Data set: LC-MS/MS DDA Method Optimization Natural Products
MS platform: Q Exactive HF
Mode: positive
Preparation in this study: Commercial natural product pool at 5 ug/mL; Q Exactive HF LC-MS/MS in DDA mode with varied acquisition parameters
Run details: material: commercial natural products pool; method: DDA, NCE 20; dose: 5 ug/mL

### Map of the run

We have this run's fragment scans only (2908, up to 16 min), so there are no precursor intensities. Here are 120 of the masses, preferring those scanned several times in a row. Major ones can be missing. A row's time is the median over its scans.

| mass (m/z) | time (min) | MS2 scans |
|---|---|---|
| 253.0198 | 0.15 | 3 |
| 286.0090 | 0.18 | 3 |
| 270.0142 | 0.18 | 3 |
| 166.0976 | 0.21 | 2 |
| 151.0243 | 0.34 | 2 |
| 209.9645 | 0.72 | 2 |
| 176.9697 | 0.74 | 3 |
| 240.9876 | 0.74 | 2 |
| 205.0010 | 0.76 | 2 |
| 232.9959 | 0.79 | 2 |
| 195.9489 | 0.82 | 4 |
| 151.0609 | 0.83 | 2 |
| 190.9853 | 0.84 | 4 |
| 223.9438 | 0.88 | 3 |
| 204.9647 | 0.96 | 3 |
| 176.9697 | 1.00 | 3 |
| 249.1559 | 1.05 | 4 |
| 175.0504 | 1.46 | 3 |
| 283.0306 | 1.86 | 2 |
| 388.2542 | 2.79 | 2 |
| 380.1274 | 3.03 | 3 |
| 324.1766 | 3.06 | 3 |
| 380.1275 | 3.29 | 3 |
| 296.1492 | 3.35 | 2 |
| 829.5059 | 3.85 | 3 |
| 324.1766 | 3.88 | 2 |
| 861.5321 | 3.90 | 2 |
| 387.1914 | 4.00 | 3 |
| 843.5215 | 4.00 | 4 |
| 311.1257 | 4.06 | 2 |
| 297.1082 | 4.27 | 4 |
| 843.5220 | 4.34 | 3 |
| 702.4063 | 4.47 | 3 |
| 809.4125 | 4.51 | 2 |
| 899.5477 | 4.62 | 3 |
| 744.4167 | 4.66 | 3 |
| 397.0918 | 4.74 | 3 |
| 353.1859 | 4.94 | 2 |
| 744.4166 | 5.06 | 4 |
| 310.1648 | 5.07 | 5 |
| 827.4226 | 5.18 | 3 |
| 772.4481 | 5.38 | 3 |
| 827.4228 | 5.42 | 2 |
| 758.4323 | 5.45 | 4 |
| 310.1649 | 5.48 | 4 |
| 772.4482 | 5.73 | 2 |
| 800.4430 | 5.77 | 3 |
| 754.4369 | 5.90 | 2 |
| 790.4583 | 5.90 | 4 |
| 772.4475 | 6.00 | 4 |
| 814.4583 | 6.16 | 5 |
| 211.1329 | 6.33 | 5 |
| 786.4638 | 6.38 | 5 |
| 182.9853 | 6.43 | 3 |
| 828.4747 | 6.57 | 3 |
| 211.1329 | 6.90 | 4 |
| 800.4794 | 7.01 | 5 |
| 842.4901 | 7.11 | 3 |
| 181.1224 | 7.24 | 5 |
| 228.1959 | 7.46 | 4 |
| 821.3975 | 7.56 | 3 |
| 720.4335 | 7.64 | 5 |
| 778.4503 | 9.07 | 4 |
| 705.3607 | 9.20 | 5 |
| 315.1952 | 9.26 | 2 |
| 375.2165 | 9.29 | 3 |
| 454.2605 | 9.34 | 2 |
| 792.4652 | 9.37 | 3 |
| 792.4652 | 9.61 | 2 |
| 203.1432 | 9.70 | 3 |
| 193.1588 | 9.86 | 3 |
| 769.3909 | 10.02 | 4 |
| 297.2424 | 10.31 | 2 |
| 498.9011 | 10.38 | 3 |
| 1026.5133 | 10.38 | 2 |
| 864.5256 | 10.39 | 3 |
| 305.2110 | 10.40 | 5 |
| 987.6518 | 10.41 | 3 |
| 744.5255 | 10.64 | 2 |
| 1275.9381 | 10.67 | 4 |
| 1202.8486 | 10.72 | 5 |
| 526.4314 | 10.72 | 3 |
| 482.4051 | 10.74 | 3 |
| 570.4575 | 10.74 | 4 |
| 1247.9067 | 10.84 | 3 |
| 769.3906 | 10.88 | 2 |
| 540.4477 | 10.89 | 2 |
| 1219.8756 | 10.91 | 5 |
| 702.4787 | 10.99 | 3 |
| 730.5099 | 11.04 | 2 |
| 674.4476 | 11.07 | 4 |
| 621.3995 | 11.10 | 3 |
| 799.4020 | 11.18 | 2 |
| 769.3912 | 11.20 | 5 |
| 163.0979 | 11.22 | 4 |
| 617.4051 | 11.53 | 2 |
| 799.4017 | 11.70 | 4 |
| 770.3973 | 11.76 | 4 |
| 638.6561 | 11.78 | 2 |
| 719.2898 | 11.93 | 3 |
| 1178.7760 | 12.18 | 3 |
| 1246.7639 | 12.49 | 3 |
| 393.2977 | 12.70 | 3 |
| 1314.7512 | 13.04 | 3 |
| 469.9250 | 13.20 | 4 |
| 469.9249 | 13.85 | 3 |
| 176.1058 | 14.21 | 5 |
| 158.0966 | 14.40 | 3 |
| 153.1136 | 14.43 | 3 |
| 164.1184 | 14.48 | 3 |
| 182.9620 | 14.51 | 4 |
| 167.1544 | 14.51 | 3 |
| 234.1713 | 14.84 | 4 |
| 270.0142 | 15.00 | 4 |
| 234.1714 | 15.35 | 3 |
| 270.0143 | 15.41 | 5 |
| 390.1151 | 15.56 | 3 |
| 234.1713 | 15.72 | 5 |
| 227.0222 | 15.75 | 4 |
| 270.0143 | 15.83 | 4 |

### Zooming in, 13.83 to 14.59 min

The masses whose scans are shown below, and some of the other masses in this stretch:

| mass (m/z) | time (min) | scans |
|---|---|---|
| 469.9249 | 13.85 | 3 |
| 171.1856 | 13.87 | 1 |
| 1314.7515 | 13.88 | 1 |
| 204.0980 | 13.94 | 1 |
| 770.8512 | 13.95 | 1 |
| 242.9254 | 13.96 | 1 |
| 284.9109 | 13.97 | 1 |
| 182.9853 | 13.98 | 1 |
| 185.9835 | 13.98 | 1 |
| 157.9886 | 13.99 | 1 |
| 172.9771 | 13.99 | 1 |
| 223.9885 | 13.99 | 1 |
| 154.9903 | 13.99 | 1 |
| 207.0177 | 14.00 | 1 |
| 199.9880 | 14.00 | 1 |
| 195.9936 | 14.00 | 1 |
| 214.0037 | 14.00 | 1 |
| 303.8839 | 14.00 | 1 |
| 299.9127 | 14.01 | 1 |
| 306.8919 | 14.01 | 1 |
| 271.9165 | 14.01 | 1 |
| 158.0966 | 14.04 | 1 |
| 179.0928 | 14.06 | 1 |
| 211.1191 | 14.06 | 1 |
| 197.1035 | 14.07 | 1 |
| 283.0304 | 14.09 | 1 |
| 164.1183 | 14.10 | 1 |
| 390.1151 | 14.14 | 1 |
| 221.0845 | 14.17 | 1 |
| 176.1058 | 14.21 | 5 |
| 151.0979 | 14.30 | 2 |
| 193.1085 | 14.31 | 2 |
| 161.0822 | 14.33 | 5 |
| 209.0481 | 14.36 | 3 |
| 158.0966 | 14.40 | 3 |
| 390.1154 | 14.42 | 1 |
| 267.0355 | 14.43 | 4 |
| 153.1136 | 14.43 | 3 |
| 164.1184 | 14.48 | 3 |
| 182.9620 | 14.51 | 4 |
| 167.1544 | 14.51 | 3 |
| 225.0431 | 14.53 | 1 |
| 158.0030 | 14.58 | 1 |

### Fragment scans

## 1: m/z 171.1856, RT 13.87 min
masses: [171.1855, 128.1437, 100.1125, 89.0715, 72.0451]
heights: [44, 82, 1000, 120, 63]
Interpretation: Likely formula C10H22N2 ([M+H]+, ion C10H23N2+).
Fragment ions:
m/z 100.1125 C6H14N+ (loss of C4H9N)
m/z 128.1437 C8H18N+ (loss of C2H5N)
m/z 171.1855 precursor

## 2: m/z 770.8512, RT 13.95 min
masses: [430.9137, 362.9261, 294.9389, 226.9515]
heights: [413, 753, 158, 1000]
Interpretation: Likely salt cluster ion. A better scan would help confirm this.

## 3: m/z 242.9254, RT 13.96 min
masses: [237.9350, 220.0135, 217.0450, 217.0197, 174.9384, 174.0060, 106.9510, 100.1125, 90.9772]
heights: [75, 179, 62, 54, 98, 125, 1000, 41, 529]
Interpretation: Reads as salt cluster ion (C3HO4F3Na2K+).

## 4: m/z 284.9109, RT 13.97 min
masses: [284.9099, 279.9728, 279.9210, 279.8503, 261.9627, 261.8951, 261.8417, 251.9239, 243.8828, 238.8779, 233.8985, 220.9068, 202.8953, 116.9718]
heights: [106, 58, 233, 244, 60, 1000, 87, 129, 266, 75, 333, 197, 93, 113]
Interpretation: Likely inorganic or metal-containing ion.

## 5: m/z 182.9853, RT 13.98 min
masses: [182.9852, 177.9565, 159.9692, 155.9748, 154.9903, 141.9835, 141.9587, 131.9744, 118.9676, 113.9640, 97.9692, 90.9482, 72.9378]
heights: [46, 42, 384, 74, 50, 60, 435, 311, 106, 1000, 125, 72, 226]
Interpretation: Likely inorganic or metal-containing ion.

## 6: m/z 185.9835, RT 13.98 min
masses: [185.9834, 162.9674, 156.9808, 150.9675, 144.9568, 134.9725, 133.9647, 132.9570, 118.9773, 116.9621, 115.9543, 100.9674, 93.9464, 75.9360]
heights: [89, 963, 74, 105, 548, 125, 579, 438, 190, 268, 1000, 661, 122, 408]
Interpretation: Likely inorganic or metal-containing ion.

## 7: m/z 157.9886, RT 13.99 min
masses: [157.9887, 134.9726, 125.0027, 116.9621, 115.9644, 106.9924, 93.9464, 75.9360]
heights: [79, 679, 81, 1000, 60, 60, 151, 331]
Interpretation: Likely inorganic or metal-containing ion.

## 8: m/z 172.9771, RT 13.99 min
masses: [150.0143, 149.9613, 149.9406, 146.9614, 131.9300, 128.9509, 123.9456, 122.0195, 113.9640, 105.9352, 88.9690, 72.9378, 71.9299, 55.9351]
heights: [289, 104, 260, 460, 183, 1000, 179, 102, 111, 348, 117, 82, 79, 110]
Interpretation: Likely inorganic or metal-containing ion.

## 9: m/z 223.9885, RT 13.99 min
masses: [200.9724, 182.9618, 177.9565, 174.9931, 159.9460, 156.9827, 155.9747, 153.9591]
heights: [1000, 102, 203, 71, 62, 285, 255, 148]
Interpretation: Likely inorganic or metal-containing ion.

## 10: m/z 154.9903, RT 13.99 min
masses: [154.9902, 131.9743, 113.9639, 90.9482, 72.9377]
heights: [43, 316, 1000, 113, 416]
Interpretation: Likely inorganic or metal-containing ion.

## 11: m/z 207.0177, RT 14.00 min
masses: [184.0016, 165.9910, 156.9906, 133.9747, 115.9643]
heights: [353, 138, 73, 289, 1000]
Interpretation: Likely inorganic or metal-containing ion. A better scan would help confirm this.

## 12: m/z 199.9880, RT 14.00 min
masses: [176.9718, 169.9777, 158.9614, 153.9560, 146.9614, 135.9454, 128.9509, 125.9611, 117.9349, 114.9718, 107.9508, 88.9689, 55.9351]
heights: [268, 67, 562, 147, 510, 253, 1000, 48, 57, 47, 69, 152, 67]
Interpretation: Likely inorganic or metal-containing ion.

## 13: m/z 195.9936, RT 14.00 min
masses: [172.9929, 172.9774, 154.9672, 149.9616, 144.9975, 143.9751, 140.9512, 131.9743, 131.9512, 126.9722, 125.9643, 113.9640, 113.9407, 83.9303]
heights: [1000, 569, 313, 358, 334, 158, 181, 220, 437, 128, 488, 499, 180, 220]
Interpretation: Likely inorganic or metal-containing ion.

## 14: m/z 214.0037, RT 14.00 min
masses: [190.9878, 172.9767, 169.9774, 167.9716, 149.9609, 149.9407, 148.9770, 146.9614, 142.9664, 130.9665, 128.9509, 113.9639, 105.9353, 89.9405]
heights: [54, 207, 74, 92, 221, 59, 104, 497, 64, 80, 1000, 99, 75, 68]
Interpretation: Likely inorganic or metal-containing ion.

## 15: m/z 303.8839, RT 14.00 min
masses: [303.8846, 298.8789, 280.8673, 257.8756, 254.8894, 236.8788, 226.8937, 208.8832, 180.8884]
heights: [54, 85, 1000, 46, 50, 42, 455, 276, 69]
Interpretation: Likely inorganic or metal-containing ion.

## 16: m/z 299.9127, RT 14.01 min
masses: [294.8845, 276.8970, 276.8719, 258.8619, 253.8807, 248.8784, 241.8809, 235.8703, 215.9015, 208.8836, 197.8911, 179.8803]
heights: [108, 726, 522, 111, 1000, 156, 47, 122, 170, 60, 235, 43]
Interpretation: Likely inorganic or metal-containing ion.

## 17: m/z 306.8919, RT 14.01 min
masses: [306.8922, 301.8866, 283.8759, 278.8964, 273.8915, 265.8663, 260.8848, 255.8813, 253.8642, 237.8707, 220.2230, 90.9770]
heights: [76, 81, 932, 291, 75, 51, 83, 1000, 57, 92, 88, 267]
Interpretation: Likely inorganic or metal-containing ion.

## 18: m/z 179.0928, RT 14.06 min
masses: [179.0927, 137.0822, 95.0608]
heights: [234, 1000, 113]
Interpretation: Composition C8H11N4O+; not identified further.
Fragment ions:
m/z 95.0608 C5H7N2+ (loss of C3H4N2O)
m/z 137.0822 C6H9N4+ (loss of C2H2O)
m/z 179.0927 precursor

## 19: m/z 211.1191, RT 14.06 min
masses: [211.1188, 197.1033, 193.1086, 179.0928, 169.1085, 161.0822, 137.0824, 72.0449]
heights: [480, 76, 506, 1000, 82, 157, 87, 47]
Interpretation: Likely formula C9H14N4O2 ([M+H]+, ion C9H15N4O2+).
Fragment ions:
m/z 72.0449 C3H6NO+
m/z 137.0824 C6H9N4+ (loss of C3H6O2)
m/z 161.0822 C8H9N4+
m/z 169.1085 C7H13N4O+ (loss of C2H2O)
m/z 179.0928 C8H11N4O+ (loss of CH4O)
m/z 193.1086 C9H13N4O+ (loss of H2O)
m/z 197.1033 C8H13N4O2+ (loss of CH2)
m/z 211.1188 precursor

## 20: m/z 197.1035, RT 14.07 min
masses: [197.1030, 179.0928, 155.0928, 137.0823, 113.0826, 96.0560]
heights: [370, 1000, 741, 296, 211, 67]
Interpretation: Likely formula C8H12N4O2 ([M+H]+, ion C8H13N4O2+).
Fragment ions:
m/z 96.0560 C4H6N3+
m/z 113.0826 C4H9N4+ (loss of C4H4O2)
m/z 137.0823 C6H9N4+ (loss of C2H4O2)
m/z 155.0928 C6H11N4O+ (loss of C2H2O)
m/z 179.0928 C8H11N4O+ (loss of H2O)
m/z 197.1030 precursor

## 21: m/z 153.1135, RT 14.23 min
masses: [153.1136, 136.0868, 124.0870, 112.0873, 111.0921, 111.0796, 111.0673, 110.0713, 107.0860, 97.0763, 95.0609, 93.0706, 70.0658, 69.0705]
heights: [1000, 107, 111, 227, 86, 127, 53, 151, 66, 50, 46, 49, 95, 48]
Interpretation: Composition C7H13N4+; not identified further.
Fragment ions:
m/z 69.0705 C5H9+ (loss of C2H4N4)
m/z 70.0658 C4H8N+ (loss of C3H5N3)
m/z 95.0609 C5H7N2+ (loss of C2H6N2)
m/z 97.0763 C5H9N2+ (loss of C2H4N2)
m/z 110.0713 C5H8N3+ (loss of C2H5N)
m/z 111.0673 C4H7N4+ (loss of C3H6)
m/z 111.0921 C6H11N2+ (loss of CH2N2)
m/z 112.0873 C5H10N3+ (loss of C2H3N)
m/z 124.0870 C6H10N3+ (loss of CH3N)
m/z 136.0868 C7H10N3+ (loss of NH3)
m/z 153.1136 precursor

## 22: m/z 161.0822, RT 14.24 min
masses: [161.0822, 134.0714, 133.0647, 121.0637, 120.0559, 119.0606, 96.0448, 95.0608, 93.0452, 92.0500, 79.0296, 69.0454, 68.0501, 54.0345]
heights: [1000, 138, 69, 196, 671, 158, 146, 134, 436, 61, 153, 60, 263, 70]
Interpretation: Composition C8H9N4+; not identified further.
Fragment ions:
m/z 54.0345 C3H4N+
m/z 68.0501 C4H6N+ (loss of C4H3N3)
m/z 69.0454 C3H5N2+ (loss of C5H4N2)
m/z 79.0296 C4H3N2+ (loss of C4H6N2)
m/z 92.0500 C6H6N+ (loss of C2H3N3)
m/z 93.0452 C5H5N2+ (loss of C3H4N2)
m/z 95.0608 C5H7N2+ (loss of C3H2N2)
m/z 119.0606 C7H7N2+ (loss of CH2N2)
m/z 120.0559 C6H6N3+ (loss of C2H3N)
m/z 121.0637 C6H7N3+•
m/z 134.0714 C7H8N3+ (loss of HCN)
m/z 161.0822 precursor

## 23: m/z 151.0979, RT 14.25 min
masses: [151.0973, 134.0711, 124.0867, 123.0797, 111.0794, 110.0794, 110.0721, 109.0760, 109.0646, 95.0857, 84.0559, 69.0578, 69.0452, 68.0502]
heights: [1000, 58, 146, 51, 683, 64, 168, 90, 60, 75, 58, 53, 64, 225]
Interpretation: Composition C7H11N4+; not identified further.
Fragment ions:
m/z 68.0502 C4H6N+ (loss of C3H5N3)
m/z 69.0452 C3H5N2+ (loss of C4H6N2)
m/z 84.0559 C3H6N3+ (loss of C4H5N)
m/z 109.0760 C6H9N2+ (loss of CH2N2)
m/z 110.0721 C5H8N3+ (loss of C2H3N)
m/z 124.0867 C6H10N3+ (loss of HCN)
m/z 134.0711 C7H8N3+ (loss of NH3)
m/z 151.0973 precursor

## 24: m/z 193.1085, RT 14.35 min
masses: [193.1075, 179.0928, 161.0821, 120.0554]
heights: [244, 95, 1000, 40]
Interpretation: Likely formula C9H12N4O ([M+H]+, ion C9H13N4O+).
Fragment ions:
m/z 120.0554 C6H6N3+ (loss of C3H7NO)
m/z 161.0821 C8H9N4+ (loss of CH4O)
m/z 179.0928 C8H11N4O+ (loss of CH2)
m/z 193.1075 precursor

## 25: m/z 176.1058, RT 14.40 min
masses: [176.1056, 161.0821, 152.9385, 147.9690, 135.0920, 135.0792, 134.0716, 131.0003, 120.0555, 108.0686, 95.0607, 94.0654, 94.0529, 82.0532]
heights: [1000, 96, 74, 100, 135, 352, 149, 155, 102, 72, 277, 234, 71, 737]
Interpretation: Fragments with one fitting formula: 161.0821 C8H9N4+, 135.0920 C8H11N2+, 134.0716 C7H8N3+, 120.0555 C6H6N3+, 94.0654 C6H8N+. No confident formula. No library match.

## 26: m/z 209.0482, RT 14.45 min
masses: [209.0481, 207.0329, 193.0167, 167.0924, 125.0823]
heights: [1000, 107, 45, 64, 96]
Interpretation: Likely siloxane background ion. A better scan would help confirm this.

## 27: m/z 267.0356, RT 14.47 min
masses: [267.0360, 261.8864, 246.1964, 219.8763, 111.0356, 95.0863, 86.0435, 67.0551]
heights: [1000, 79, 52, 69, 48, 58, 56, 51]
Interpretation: Likely metal adduct ion. A better scan would help confirm this.

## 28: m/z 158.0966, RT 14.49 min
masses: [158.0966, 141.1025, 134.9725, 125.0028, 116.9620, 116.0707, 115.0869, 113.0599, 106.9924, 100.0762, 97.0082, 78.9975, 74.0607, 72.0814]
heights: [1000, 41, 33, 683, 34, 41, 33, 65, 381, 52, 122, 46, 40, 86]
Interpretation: Best ion formula, uncertain: C11H12N+. A better scan would help confirm this. Much of the strong signal is not assigned to this ion.

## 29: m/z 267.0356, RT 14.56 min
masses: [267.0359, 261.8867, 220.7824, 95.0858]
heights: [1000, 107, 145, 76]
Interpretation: Likely metal adduct ion. A better scan would help confirm this.

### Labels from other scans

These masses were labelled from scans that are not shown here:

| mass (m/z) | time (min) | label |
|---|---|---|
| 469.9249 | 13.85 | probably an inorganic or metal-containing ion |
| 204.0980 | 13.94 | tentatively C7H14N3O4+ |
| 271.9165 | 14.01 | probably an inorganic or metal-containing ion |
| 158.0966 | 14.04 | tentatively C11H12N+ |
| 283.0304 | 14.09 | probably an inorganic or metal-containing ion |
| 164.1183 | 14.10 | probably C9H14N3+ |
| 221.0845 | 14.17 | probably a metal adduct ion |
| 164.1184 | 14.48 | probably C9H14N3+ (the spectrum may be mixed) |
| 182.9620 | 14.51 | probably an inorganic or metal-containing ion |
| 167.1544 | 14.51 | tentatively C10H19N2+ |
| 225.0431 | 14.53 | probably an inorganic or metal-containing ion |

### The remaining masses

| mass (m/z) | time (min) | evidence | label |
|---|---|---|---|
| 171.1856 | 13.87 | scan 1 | probably C10H22N2 [M+H]+ |
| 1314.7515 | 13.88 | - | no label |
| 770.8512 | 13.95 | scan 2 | probably a salt cluster ion |
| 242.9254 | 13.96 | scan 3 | probably a salt cluster ion |
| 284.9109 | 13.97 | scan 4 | probably an inorganic or metal-containing ion |
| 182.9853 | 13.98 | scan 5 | probably an inorganic or metal-containing ion |
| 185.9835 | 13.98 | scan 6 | probably an inorganic or metal-containing ion |
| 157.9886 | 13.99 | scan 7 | probably an inorganic or metal-containing ion |
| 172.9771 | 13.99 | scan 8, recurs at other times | probably an inorganic or metal-containing ion (perhaps background, or a peak's tail) |
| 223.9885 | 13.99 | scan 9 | probably an inorganic or metal-containing ion |
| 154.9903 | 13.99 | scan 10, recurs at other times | probably an inorganic or metal-containing ion (perhaps background, or a peak's tail) |
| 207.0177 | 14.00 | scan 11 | probably an inorganic or metal-containing ion |
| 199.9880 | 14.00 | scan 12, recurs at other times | probably an inorganic or metal-containing ion (perhaps background, or a peak's tail) |
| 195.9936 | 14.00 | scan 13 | probably an inorganic or metal-containing ion |
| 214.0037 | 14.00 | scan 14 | probably an inorganic or metal-containing ion |
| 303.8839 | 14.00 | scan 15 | probably an inorganic or metal-containing ion |
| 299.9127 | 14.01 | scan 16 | probably an inorganic or metal-containing ion |
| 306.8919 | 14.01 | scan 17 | probably an inorganic or metal-containing ion |
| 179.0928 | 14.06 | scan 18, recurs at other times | C8H11N4O+ (perhaps background, or a peak's tail) |
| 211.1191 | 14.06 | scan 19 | probably C9H14N4O2 [M+H]+ |
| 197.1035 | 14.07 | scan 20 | probably C8H12N4O2 [M+H]+ |
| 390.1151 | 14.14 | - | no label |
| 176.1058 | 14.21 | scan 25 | no label |
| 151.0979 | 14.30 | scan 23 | C7H11N4+ |
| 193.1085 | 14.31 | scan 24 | probably C9H12N4O [M+H]+ |
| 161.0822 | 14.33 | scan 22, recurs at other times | C8H9N4+ (perhaps background, or a peak's tail) |
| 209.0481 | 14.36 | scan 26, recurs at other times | probably a siloxane background ion (perhaps background, or a peak's tail) |
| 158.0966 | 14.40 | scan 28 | tentatively C11H12N+ (the spectrum may be mixed) |
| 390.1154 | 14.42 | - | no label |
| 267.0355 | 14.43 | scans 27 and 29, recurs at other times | probably a metal adduct ion (perhaps background, or a peak's tail) |
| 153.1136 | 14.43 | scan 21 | C7H13N4+ |
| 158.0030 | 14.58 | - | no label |